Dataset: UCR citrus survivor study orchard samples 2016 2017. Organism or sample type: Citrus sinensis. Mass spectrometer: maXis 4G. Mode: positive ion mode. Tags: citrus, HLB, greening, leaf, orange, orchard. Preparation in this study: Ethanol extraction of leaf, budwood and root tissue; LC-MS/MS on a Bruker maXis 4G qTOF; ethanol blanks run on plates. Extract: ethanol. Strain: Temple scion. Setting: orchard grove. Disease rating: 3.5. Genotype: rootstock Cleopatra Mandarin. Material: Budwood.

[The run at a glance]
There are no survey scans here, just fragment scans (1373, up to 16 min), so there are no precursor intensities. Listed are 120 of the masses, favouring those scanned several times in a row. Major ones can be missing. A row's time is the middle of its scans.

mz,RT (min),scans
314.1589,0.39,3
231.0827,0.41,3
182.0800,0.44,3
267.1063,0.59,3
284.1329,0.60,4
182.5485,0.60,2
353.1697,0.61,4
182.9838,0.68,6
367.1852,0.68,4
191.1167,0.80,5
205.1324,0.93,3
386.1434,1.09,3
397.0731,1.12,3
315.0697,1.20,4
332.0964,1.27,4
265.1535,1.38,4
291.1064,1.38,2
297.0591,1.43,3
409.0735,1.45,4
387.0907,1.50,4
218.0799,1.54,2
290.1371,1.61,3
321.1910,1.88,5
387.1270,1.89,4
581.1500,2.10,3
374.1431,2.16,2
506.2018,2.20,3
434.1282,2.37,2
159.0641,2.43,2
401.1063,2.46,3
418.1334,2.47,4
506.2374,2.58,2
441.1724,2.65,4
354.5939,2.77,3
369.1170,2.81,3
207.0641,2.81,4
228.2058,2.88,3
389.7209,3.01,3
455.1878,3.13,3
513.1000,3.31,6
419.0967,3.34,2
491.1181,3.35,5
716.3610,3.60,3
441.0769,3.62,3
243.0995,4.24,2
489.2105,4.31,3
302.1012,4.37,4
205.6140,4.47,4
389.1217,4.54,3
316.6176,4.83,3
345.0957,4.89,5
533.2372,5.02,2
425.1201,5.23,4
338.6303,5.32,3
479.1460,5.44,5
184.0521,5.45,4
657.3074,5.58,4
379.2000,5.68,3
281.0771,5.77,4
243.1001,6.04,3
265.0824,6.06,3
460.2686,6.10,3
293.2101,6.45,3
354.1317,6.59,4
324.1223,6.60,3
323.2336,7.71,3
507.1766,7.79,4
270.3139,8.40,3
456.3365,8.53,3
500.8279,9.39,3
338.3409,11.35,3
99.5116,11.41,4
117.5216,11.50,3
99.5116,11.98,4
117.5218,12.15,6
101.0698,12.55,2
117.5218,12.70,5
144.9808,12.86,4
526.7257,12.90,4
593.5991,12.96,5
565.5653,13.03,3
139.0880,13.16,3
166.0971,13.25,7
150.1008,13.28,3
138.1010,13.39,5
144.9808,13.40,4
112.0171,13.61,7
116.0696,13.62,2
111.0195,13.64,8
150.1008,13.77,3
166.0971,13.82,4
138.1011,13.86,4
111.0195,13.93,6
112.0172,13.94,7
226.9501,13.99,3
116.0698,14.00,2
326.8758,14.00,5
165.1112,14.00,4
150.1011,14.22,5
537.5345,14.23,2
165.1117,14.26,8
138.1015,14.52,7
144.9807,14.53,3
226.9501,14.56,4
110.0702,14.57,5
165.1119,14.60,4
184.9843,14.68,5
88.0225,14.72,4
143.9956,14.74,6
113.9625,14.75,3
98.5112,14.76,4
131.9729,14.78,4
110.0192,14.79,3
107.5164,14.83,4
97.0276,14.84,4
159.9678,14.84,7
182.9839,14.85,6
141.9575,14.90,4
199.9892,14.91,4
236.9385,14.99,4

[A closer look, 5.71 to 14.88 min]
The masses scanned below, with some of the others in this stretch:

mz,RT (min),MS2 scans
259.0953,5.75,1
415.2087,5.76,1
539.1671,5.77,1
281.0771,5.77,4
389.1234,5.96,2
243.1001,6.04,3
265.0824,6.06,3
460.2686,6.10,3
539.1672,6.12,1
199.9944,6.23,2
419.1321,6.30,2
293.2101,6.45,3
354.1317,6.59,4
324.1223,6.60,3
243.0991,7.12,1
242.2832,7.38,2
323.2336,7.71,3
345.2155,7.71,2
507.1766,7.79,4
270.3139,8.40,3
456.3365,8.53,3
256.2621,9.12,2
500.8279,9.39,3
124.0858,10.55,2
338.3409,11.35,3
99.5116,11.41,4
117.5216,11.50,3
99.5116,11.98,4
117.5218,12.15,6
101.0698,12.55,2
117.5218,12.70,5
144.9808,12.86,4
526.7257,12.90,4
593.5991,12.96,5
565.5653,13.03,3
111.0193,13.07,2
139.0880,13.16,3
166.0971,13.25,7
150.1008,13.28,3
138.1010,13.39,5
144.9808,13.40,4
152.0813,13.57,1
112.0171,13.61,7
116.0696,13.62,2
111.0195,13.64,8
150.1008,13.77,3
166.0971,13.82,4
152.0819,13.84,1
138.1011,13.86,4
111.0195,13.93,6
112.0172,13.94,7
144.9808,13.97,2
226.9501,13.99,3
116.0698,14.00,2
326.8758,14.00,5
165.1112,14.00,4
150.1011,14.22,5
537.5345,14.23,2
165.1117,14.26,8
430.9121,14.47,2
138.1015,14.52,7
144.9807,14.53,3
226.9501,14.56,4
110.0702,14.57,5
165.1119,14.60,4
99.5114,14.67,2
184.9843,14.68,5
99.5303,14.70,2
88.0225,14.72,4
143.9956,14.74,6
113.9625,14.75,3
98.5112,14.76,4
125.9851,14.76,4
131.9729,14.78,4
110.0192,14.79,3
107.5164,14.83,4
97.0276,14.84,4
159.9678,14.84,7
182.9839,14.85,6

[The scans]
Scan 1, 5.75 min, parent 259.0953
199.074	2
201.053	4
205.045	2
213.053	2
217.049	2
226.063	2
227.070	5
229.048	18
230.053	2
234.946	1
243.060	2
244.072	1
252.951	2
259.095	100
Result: Ion formula C15H15O4+; adduct and structure open.
Assigned peaks: 259.095: C15H15O4+ precursor; 229.048: C13H9O4+ (loss of C2H6); 227.070: C14H11O3+ (loss of CH4O); 217.049: C12H9O4+ (loss of C3H6); 213.053: C13H9O3+ (loss of C2H6O); 201.053: C12H9O3+ (loss of C3H6O); 199.074: C13H11O2+ (loss of C2H4O2)

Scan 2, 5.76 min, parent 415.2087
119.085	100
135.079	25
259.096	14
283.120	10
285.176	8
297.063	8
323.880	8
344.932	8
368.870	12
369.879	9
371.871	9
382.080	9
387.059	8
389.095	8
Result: C24H31O6+; most likely C24H30O6 as [M+H]+. No structure assigned. This scan alone may not settle the call.
Assigned peaks: 259.096: C15H15O4+; 135.079: C9H11O+; 119.085: C9H11+

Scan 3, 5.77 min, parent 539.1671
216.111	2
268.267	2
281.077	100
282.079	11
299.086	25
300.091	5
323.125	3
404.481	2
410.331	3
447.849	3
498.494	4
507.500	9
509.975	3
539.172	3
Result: Ion formula C30H28NaO8+; adduct and structure open.
Assigned peaks: 539.172: C30H28NaO8+ precursor; 299.086: C15H16NaO5+; 281.077: C15H14NaO4+

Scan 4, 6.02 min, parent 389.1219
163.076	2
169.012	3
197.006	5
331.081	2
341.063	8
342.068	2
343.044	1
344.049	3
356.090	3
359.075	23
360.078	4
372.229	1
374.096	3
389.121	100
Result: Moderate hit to 5-Demethylnobiletin, COc1ccc(-c2cc(=O)c3c(O)c(OC)c(OC)c(OC)c3o2)cc1OC; C20H20O8 as [M+H]+. The formula is firmer than the structure. (Phenylpropanoids and polyketides / Flavonoids).
Assigned peaks: 389.121: C20H21O8+ precursor; 359.075: C18H15O8+ (loss of C2H6); 341.063: C18H13O7+; 331.081: C17H15O7+ (loss of C3H6O); 197.006: C8H5O6+; 169.012: C7H5O5+; 163.076: C10H11O2+

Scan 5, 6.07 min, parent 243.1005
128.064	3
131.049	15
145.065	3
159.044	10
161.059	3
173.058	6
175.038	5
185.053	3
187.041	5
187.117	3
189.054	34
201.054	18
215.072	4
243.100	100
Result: Ion formula C15H15O3+; adduct and structure open. Class: Coumarins and derivatives.
Assigned peaks: 243.100: C15H15O3+ precursor; 215.072: C13H11O3+ (loss of C2H4); 201.054: C12H9O3+ (loss of C3H6); 189.054: C11H9O3+ (loss of C4H6); 175.038: C10H7O3+ (loss of C5H8); 161.059: C10H9O2+ (loss of C5H6O); 159.044: C10H7O2+ (loss of C5H8O); 145.065: C10H9O+ (loss of C5H6O2); 131.049: C9H7O+

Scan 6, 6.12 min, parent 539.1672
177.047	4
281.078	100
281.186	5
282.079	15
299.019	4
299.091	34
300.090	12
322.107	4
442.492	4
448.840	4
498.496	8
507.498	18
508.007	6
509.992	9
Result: Ion formula C30H28NaO8+; adduct and structure open.

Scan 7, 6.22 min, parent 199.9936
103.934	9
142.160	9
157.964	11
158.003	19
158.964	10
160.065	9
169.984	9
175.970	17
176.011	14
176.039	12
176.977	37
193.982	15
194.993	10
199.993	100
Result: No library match. No confident formula. Precursor loses CH2O to 169.984.

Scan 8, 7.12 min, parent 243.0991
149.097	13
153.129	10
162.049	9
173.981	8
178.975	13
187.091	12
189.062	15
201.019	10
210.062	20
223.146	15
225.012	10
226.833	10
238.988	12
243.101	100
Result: Ion formula C15H15O3+; adduct and structure open. This scan alone may not settle the call.

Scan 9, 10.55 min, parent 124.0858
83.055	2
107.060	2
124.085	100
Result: Ion formula C6H10N3+; adduct and structure open. Class: Diazines.
Assigned peaks: 124.085: C6H10N3+ precursor; 107.060: C6H7N2+ (loss of NH3)

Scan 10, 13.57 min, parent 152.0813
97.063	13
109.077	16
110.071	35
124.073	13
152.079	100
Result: C7H10N3O+; most likely C7H9N3O as [M+H]+. No structure assigned.
Assigned peaks: 110.071: C5H8N3+ (loss of C2H2O); 109.077: C6H9N2+ (loss of HNCO)
Candidates for C7H9N3O [M+H]+, with the chance of each: 3-(1-isocyanatoethyl)-5-methyl-1H-pyrazole, Cc1cc(C(C)N=C=O)n[nH]1 (14%); 4-(2-isocyanatoethyl)-5-methyl-1H-imidazole, Cc1[nH]cnc1CCN=C=O (3%); N-(5-methylpyridazin-4-yl)acetamide, CC(=O)Nc1cnncc1C (3%); not listed (80%)

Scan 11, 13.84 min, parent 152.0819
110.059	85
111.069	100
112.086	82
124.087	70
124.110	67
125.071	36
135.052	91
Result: C7H10N3O+; most likely C7H9N3O as [M+H]+. No structure assigned.
Assigned peaks: 125.071: C6H9N2O+ (loss of HCN); 124.087: C6H10N3+ (loss of CO); 110.059: C6H8NO+ (loss of CH2N2)
Candidates for C7H9N3O [M+H]+, with the chance of each: N=C1NC(=O)CC2C=CCN12 (in silico) (12%); 2-amino-6,7-dihydro-5H-cyclopenta[d]pyrimidin-4-ol, Nc1nc(O)c2c(n1)CCC2 (6%); Phenicarbazide, NC(=O)NNc1ccccc1 (6%); not listed (76%)

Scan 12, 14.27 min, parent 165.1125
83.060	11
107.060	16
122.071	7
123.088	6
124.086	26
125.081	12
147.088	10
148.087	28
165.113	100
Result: Ion formula C8H13N4+; adduct and structure open.
Assigned peaks: 165.113: C8H13N4+ precursor; 148.087: C8H10N3+ (loss of NH3); 125.081: C5H9N4+ (loss of C3H4); 124.086: C6H10N3+ (loss of C2H3N); 122.071: C6H8N3+ (loss of C2H5N); 107.060: C6H7N2+ (loss of C2H6N2); 83.060: C4H7N2+ (loss of C4H6N2)

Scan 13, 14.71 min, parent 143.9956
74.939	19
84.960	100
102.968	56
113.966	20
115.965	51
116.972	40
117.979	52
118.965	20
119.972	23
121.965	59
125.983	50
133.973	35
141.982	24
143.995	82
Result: Likely inorganic or metal-containing ion.

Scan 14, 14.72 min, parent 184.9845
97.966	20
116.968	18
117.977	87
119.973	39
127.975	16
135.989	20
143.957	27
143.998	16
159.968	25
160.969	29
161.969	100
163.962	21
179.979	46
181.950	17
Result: Likely inorganic or metal-containing ion.

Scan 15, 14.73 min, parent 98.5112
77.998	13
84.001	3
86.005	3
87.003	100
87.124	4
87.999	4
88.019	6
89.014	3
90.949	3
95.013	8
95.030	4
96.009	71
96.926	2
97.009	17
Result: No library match. No confident formula.

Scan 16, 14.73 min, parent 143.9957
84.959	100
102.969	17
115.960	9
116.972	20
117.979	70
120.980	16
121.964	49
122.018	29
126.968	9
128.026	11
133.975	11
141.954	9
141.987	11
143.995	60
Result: Likely inorganic or metal-containing ion.

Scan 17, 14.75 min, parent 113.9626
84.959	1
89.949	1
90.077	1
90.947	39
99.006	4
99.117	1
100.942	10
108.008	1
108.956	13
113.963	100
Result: Likely inorganic or metal-containing ion. This scan alone may not settle the call.

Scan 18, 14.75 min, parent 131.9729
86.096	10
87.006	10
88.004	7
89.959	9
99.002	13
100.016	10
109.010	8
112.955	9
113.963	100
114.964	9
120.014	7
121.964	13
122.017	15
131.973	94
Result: Probably not a sample metabolite as such: iron adduct ion, FeC2H6NO2+. This scan alone may not settle the call.

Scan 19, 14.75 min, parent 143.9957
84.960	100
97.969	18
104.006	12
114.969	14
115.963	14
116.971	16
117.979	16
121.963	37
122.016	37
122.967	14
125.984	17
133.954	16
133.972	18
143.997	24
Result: Likely inorganic or metal-containing ion. This scan alone may not settle the call.

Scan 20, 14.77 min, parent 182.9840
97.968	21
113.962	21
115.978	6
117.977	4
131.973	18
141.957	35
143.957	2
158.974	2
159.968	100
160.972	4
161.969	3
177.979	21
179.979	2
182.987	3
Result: Likely inorganic or metal-containing ion.

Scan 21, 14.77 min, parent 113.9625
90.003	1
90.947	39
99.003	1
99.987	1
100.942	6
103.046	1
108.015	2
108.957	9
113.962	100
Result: Likely inorganic or metal-containing ion. This scan alone may not settle the call.

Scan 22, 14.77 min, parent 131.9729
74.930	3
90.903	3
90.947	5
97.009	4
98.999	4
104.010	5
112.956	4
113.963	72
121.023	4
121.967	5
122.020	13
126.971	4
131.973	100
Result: Likely inorganic or metal-containing ion.

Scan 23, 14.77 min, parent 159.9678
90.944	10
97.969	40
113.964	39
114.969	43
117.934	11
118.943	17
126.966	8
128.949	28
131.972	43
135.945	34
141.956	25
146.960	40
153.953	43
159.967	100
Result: Likely inorganic or metal-containing ion.

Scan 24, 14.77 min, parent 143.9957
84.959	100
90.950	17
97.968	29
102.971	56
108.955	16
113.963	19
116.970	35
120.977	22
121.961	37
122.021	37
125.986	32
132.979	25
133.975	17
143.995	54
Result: Likely inorganic or metal-containing ion. This scan alone may not settle the call.

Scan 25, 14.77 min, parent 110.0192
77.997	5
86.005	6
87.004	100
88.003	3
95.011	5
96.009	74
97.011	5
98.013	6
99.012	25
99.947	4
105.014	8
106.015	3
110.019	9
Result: Likely inorganic or metal-containing ion.

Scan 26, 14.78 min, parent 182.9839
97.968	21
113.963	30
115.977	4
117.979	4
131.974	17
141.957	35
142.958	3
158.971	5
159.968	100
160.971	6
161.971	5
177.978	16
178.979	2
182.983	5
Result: Likely inorganic or metal-containing ion.

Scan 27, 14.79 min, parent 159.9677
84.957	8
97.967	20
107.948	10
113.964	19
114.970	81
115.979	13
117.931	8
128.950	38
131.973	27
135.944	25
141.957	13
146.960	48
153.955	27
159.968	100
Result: Likely inorganic or metal-containing ion.

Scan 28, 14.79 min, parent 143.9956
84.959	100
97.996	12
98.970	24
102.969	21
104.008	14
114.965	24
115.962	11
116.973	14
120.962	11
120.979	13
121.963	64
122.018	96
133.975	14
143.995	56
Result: Likely inorganic or metal-containing ion. This scan alone may not settle the call.

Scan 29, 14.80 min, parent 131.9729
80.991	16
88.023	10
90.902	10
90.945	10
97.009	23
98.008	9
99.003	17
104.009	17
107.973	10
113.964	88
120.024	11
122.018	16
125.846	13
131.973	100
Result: Probably not a sample metabolite as such: iron adduct ion, FeC2H6NO2+. This scan alone may not settle the call.

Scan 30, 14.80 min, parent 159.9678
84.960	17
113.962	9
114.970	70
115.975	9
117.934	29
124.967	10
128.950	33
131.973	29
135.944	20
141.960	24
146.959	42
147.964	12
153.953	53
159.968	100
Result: Likely inorganic or metal-containing ion.

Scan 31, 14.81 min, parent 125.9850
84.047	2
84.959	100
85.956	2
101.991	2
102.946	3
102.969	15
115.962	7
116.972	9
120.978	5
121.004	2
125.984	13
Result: Probably not a sample metabolite as such: calcium adduct ion, CaC3H4NO2+.

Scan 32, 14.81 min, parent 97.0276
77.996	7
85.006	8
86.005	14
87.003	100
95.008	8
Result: Ion formula probably C5H5O2+. This scan alone may not settle the call.

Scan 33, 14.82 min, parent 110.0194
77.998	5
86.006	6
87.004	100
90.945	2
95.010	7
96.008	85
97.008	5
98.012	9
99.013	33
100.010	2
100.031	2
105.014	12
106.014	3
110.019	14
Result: Likely inorganic or metal-containing ion.

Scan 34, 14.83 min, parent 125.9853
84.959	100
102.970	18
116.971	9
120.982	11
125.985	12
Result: Probably not a sample metabolite as such: calcium adduct ion, CaC3H4NO2+.

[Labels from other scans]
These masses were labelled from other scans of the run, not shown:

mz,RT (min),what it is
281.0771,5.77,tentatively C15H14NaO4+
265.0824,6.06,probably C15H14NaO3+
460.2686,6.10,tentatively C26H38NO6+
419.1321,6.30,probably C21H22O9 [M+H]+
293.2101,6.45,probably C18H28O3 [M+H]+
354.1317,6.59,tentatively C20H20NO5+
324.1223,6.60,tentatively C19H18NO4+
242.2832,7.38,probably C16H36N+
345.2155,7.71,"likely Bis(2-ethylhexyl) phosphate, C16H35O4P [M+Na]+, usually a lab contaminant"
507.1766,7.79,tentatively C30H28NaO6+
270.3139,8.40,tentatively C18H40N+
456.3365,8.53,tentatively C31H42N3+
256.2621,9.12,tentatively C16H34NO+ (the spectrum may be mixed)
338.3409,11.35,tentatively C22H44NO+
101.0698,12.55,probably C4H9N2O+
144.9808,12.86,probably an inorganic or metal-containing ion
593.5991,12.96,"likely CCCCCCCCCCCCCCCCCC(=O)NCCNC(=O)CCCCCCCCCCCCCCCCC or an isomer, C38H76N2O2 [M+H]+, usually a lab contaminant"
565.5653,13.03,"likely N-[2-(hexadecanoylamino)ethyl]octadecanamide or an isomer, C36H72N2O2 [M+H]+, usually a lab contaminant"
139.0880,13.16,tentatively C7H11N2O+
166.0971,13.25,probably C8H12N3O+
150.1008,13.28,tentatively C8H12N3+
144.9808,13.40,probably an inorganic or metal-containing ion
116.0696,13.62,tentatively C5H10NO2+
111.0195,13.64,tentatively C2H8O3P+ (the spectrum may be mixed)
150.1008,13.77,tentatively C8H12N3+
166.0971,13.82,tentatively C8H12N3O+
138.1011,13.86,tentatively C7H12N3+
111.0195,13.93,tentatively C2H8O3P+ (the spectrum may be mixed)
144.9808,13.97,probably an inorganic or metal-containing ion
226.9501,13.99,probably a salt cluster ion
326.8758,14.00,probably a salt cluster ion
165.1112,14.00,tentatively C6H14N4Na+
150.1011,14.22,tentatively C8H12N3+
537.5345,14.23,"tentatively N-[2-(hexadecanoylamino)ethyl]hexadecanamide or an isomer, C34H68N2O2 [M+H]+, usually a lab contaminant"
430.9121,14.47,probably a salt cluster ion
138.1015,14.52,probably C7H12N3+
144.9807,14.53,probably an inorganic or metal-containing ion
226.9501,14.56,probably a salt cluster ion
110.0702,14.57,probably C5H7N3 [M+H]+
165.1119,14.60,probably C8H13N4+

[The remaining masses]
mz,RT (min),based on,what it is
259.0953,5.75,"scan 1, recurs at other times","C15H15O4+ (perhaps background, or a peak's tail)"
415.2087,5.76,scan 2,probably C24H30O6 [M+H]+
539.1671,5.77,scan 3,C30H28NaO8+
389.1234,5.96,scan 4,"tentatively 5-Demethylnobiletin or an isomer, C20H20O8 [M+H]+"
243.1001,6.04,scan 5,C15H15O3+
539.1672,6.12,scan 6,C30H28NaO8+
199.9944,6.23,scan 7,unknown
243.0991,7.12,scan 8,probably C15H15O3+
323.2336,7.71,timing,"probably [M+H]+ of the molecule that gives 345.2155 (likely Bis(2-ethylhexyl) phosphate), usually a lab contaminant"
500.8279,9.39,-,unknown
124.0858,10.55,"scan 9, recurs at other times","C6H10N3+ (perhaps background, or a peak's tail)"
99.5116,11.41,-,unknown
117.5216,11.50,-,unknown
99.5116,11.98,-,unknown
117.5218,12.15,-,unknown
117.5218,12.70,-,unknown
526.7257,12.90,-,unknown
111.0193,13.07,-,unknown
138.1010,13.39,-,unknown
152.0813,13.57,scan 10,probably C7H9N3O [M+H]+
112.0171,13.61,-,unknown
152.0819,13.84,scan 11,probably C7H9N3O [M+H]+
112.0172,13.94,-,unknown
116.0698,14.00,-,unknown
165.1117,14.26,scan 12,C8H13N4+
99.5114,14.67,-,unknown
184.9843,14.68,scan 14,probably an inorganic or metal-containing ion
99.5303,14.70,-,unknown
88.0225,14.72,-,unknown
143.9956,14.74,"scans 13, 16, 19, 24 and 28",probably an inorganic or metal-containing ion
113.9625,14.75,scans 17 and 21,probably an inorganic or metal-containing ion
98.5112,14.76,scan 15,unknown
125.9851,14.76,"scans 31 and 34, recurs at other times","probably a calcium adduct ion (perhaps background, or a peak's tail)"
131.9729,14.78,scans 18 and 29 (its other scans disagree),probably an iron adduct ion
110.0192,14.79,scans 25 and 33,probably an inorganic or metal-containing ion
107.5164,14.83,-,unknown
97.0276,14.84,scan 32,tentatively C5H5O2+
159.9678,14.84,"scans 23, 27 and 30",probably an inorganic or metal-containing ion
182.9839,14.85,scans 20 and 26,probably an inorganic or metal-containing ion

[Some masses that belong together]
- At 7.71 min, 2 masses probably come from one molecule, likely Bis(2-ethylhexyl) phosphate (C16H35O4P), usually a lab contaminant: 345.2155 [M+Na]+ and 323.2336 [M+H]+.